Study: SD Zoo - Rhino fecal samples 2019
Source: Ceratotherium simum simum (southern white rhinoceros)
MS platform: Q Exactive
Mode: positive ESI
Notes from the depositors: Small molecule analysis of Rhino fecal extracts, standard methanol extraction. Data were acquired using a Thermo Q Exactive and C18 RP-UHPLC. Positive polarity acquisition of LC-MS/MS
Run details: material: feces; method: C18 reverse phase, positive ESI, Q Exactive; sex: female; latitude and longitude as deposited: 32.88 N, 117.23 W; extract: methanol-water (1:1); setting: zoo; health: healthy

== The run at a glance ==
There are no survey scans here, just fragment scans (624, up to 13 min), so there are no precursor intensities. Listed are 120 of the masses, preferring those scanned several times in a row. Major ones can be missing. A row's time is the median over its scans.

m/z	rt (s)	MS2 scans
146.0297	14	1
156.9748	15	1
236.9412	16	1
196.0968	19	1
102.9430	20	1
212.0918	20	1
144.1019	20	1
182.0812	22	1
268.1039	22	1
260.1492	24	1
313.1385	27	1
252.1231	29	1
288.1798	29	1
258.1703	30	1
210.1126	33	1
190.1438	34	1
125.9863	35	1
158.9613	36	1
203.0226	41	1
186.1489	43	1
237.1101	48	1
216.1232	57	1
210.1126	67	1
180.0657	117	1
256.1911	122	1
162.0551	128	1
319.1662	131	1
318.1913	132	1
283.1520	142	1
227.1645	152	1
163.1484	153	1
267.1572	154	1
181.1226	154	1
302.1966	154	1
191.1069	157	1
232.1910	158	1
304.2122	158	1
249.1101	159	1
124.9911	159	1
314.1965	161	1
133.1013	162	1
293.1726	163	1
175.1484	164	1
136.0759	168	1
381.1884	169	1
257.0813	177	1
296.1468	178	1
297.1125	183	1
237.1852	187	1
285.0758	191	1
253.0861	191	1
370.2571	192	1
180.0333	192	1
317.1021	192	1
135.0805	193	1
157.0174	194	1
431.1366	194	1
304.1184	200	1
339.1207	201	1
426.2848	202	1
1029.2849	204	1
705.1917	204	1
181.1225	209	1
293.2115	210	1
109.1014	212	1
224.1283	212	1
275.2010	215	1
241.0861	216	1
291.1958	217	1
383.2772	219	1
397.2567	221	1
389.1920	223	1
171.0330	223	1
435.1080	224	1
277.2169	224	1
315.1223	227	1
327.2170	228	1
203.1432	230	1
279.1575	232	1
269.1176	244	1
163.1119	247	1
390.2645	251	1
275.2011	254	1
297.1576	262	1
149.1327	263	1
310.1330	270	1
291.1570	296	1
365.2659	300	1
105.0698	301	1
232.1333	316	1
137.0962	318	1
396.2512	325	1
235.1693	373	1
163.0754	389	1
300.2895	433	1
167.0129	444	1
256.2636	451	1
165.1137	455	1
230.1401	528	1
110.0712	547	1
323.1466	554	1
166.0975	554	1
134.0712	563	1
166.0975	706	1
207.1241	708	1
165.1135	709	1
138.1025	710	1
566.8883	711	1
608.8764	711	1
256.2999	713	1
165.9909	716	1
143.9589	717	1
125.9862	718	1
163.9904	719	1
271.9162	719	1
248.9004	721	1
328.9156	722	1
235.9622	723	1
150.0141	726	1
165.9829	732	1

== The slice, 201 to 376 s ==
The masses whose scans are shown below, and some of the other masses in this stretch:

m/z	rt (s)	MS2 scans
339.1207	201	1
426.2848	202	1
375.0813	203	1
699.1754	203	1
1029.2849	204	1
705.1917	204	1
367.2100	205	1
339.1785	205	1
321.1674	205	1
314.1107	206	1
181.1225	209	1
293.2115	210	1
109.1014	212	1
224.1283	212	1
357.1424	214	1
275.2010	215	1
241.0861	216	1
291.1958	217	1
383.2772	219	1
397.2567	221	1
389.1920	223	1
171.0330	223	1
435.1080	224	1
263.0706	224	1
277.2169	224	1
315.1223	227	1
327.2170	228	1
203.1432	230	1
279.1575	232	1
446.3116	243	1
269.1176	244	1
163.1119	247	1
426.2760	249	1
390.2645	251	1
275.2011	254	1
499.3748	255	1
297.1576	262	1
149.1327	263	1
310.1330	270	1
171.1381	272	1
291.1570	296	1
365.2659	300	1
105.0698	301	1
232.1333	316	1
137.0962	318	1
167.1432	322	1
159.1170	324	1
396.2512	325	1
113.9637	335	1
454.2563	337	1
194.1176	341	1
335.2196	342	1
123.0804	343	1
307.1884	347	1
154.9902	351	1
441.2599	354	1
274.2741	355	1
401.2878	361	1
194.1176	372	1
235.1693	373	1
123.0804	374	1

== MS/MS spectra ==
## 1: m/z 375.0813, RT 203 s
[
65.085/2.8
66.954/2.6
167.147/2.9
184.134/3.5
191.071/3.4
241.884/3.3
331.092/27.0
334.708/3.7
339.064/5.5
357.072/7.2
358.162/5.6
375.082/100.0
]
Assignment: Mass differences fit H2O to 357.072, CO2 to 331.092. Formula: undetermined. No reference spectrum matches.

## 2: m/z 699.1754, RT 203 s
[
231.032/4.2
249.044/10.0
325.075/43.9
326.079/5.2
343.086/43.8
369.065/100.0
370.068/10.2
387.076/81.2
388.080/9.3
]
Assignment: Tentative formulas, best first: C34H35O14S+, score 0.60. The first would be C34H34O14S as [M+H]+. Assuming C34H35O14S+: peaks explained: 387.076 C16H19O9S+, 369.065 C16H17O8S+, 343.086 C15H19O7S+, 325.075 C15H17O6S+, 249.044 C9H13O6S+, 231.032 C9H11O5S+. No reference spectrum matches.

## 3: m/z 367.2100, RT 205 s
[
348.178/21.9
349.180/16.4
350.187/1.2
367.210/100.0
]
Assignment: Best ion formula, uncertain: C18H32NaO6+. This scan alone may not settle the call.

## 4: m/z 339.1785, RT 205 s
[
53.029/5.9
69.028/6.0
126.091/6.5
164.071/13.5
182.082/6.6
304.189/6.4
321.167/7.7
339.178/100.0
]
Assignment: Best ion formula, uncertain: C16H28NaO6+. This scan alone may not settle the call.

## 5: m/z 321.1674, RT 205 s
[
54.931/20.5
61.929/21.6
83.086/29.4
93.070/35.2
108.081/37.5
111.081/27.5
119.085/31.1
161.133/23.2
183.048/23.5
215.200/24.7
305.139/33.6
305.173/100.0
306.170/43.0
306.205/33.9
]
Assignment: Best ion formula, uncertain: C16H26NaO5+. Much of the strong signal is not assigned to this ion.

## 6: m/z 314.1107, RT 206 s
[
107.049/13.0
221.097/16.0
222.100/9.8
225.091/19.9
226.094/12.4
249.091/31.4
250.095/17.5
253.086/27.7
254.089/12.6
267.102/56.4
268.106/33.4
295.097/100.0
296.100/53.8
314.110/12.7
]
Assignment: Best ion formula, uncertain: C18H17O5+. The selected precursor is its M+1 isotope peak.

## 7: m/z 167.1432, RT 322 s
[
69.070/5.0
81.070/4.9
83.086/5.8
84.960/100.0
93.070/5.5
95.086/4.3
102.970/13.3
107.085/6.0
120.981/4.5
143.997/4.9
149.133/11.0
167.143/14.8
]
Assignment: Ion formula C11H19O+; adduct and structure open. Much of the strong signal is not assigned to this ion.

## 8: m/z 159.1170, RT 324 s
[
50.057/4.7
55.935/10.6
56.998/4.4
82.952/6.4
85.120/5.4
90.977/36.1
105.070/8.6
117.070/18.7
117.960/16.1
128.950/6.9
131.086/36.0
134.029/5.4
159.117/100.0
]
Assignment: Ion formula C12H15+; adduct and structure open. This scan alone may not settle the call.

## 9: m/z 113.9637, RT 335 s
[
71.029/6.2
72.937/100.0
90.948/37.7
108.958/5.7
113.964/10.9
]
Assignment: Reads as iron adduct ion (FeC2H4NO+).

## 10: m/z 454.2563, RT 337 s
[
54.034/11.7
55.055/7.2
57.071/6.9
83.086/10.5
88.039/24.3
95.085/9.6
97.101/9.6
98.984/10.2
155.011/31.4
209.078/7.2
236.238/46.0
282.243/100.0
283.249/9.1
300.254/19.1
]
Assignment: Tentatively the lipid LPS O-14:1 (C20H40NO8P, [M+H]+).
Peak assignments: 300.254: C17H34NO3+ | 282.243: C17H32NO2+ | 236.238: C16H30N+ | 155.011: C3H8O5P+ | 98.984: H4O4P+ | 97.101: C7H13+ | 95.085: C7H11+ | 88.039: C3H6NO2+ | 83.086: C6H11+ | 57.071: C4H9+ | 55.055: C4H7+ | 54.034: C3H4N+

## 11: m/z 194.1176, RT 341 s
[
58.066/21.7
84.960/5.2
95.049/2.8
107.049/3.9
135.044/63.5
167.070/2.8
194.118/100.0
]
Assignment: [M]+ of C11H16NO2; best candidate, uncertain: (4-carboxyphenyl)methyl-trimethylazanium, C[N+](C)(C)Cc1ccc(C(=O)O)cc1.
Peak assignments: 194.118: precursor | 135.044: C8H7O2+ | 107.049: C7H7O+ | 95.049: C6H7O+ | 58.066: C3H8N+
Structure candidates for C11H16NO2 [M]+, most likely first: (4-carboxyphenyl)methyl-trimethylazanium, C[N+](C)(C)Cc1ccc(C(=O)O)cc1: 0.57 | (3-carboxyphenyl)methyl-trimethylazanium, C[N+](C)(C)Cc1cccc(C(=O)O)c1: 0.06 | other: 0.37

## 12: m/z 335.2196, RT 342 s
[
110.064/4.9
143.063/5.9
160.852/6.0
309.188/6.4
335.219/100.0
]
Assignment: Best ion formula, uncertain: C18H32NaO4+. This scan alone may not settle the call.

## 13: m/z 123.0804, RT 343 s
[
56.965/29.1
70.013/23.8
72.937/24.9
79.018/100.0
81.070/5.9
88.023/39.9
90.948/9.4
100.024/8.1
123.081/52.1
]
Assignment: Likely formula C8H10O ([M+H]+, ion C8H11O+).

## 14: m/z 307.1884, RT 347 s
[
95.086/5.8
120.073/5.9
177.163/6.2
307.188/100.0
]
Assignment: Best ion formula, uncertain: C16H28NaO4+.
Peak assignments: 307.188: precursor | 177.163: C13H21+ | 95.086: C7H11+

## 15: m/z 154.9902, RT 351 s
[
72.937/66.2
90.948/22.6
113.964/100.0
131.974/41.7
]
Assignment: Likely inorganic or metal-containing ion.

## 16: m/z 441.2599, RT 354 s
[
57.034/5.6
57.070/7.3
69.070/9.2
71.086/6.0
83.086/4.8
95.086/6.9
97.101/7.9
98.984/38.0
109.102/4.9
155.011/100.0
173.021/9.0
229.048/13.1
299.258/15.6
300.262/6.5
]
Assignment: Tentatively the lipid LPG O-14:1 (C20H41O8P, [M+H]+).
Peak assignments: 299.258: C18H35O3+ | 229.048: C6H14O7P+ | 173.021: C3H10O6P+ | 155.011: C3H8O5P+ | 109.102: C8H13+ | 98.984: H4O4P+ | 97.101: C7H13+ | 95.086: C7H11+ | 83.086: C6H11+ | 71.086: C5H11+ | 69.070: C5H9+ | 57.070: C4H9+ | 57.034: C3H5O+

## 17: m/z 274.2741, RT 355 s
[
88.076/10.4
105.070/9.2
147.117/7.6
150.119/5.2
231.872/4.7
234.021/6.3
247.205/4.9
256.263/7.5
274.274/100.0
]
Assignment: Ion formula C16H36NO2+; adduct and structure open.

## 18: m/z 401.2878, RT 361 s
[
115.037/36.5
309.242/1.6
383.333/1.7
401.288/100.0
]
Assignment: Likely formula C20H42O6 ([M+Na]+, ion C20H42NaO6+).
Peak assignments: 401.288: precursor | 309.242: C19H33O3+ | 115.037: C3H8NaO3+

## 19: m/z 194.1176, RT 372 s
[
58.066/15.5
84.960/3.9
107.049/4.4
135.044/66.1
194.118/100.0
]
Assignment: [M]+ of C11H16NO2; best candidate, uncertain: (4-carboxyphenyl)methyl-trimethylazanium, C[N+](C)(C)Cc1ccc(C(=O)O)cc1.
Peak assignments: 194.118: precursor | 135.044: C8H7O2+ | 107.049: C7H7O+ | 58.066: C3H8N+
Structure candidates for C11H16NO2 [M]+, most likely first: (4-carboxyphenyl)methyl-trimethylazanium, C[N+](C)(C)Cc1ccc(C(=O)O)cc1: 0.58 | (3-carboxyphenyl)methyl-trimethylazanium, C[N+](C)(C)Cc1cccc(C(=O)O)c1: 0.06 | other: 0.36

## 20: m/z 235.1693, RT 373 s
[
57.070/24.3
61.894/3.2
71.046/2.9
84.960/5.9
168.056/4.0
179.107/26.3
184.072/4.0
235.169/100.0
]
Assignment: [M+H]+ of C15H22O2; best candidate, uncertain: 3,5-Ditert-butyl-4-hydroxybenzaldehyde, CC(C)(C)c1cc(C=O)cc(C(C)(C)C)c1O.
Peak assignments: 235.169: precursor | 179.107: C11H15O2+ | 57.070: C4H9+
Structure candidates for C15H22O2 [M+H]+, most likely first: 3,5-Ditert-butyl-4-hydroxybenzaldehyde, CC(C)(C)c1cc(C=O)cc(C(C)(C)C)c1O: 0.53 | 1-(4-tert-butyl-3-methoxyphenyl)-2-methylpropan-1-one, COc1cc(C(=O)C(C)C)ccc1C(C)(C)C: 0.11 | 3,5-Di-tert-butylsalicylaldehyde, CC(C)(C)c1cc(C=O)c(O)c(C(C)(C)C)c1: 0.09 | other: 0.27

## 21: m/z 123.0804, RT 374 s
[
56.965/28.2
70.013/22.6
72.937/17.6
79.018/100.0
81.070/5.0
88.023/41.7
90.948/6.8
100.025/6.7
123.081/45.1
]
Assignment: Likely formula C8H10O ([M+H]+, ion C8H11O+).

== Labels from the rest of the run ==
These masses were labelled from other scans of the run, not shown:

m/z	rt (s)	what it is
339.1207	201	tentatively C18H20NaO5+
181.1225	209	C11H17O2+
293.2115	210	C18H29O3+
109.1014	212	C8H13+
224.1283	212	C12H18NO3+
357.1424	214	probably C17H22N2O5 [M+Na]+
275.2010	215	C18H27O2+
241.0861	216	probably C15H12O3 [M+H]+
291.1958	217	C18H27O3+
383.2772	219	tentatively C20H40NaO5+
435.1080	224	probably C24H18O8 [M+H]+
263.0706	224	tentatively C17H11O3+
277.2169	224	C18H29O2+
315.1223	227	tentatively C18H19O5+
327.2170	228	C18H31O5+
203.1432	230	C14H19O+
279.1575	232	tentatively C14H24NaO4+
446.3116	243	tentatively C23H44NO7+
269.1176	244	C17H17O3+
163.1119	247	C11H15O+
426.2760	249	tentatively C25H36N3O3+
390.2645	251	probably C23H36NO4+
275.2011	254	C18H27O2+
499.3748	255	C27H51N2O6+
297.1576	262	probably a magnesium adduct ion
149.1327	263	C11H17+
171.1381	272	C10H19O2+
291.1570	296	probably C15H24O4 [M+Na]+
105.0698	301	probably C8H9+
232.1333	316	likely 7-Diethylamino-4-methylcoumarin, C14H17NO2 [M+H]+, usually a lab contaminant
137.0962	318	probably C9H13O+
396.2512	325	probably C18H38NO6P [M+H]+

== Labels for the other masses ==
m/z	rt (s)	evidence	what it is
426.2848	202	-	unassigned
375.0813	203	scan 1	unassigned
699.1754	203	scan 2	unassigned
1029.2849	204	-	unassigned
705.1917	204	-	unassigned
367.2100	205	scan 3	tentatively C18H32NaO6+
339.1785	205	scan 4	tentatively C16H28NaO6+
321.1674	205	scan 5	tentatively C16H26NaO5+ (the spectrum may be mixed)
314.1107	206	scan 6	perhaps an isotope peak of C18H17O5+
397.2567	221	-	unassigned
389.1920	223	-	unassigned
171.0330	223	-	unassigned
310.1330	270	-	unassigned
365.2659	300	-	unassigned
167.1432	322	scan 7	probably C11H19O+ (the spectrum may be mixed)
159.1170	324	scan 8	probably C12H15+
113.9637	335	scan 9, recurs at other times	probably an iron adduct ion (perhaps background, or a peak's tail)
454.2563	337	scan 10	tentatively LPS O-14:1, C20H40NO8P [M+H]+
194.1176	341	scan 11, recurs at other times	tentatively (4-carboxyphenyl)methyl-trimethylazanium, C11H16NO2 [M]+, usually a lab contaminant (perhaps background, or a peak's tail)
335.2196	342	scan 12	tentatively C18H32NaO4+
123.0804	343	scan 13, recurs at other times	probably C8H10O [M+H]+ (perhaps background, or a peak's tail)
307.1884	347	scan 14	tentatively C16H28NaO4+
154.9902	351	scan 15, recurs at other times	probably an inorganic or metal-containing ion (perhaps background, or a peak's tail)
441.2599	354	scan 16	tentatively LPG O-14:1, C20H41O8P [M+H]+
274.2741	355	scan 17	probably C16H36NO2+
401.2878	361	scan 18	probably C20H42O6 [M+Na]+
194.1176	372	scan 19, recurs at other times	tentatively (4-carboxyphenyl)methyl-trimethylazanium, C11H16NO2 [M]+, usually a lab contaminant (perhaps background, or a peak's tail)
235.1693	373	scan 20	tentatively 3,5-Ditert-butyl-4-hydroxybenzaldehyde, C15H22O2 [M+H]+, usually a lab contaminant
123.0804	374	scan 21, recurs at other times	probably C8H10O [M+H]+ (perhaps background, or a peak's tail)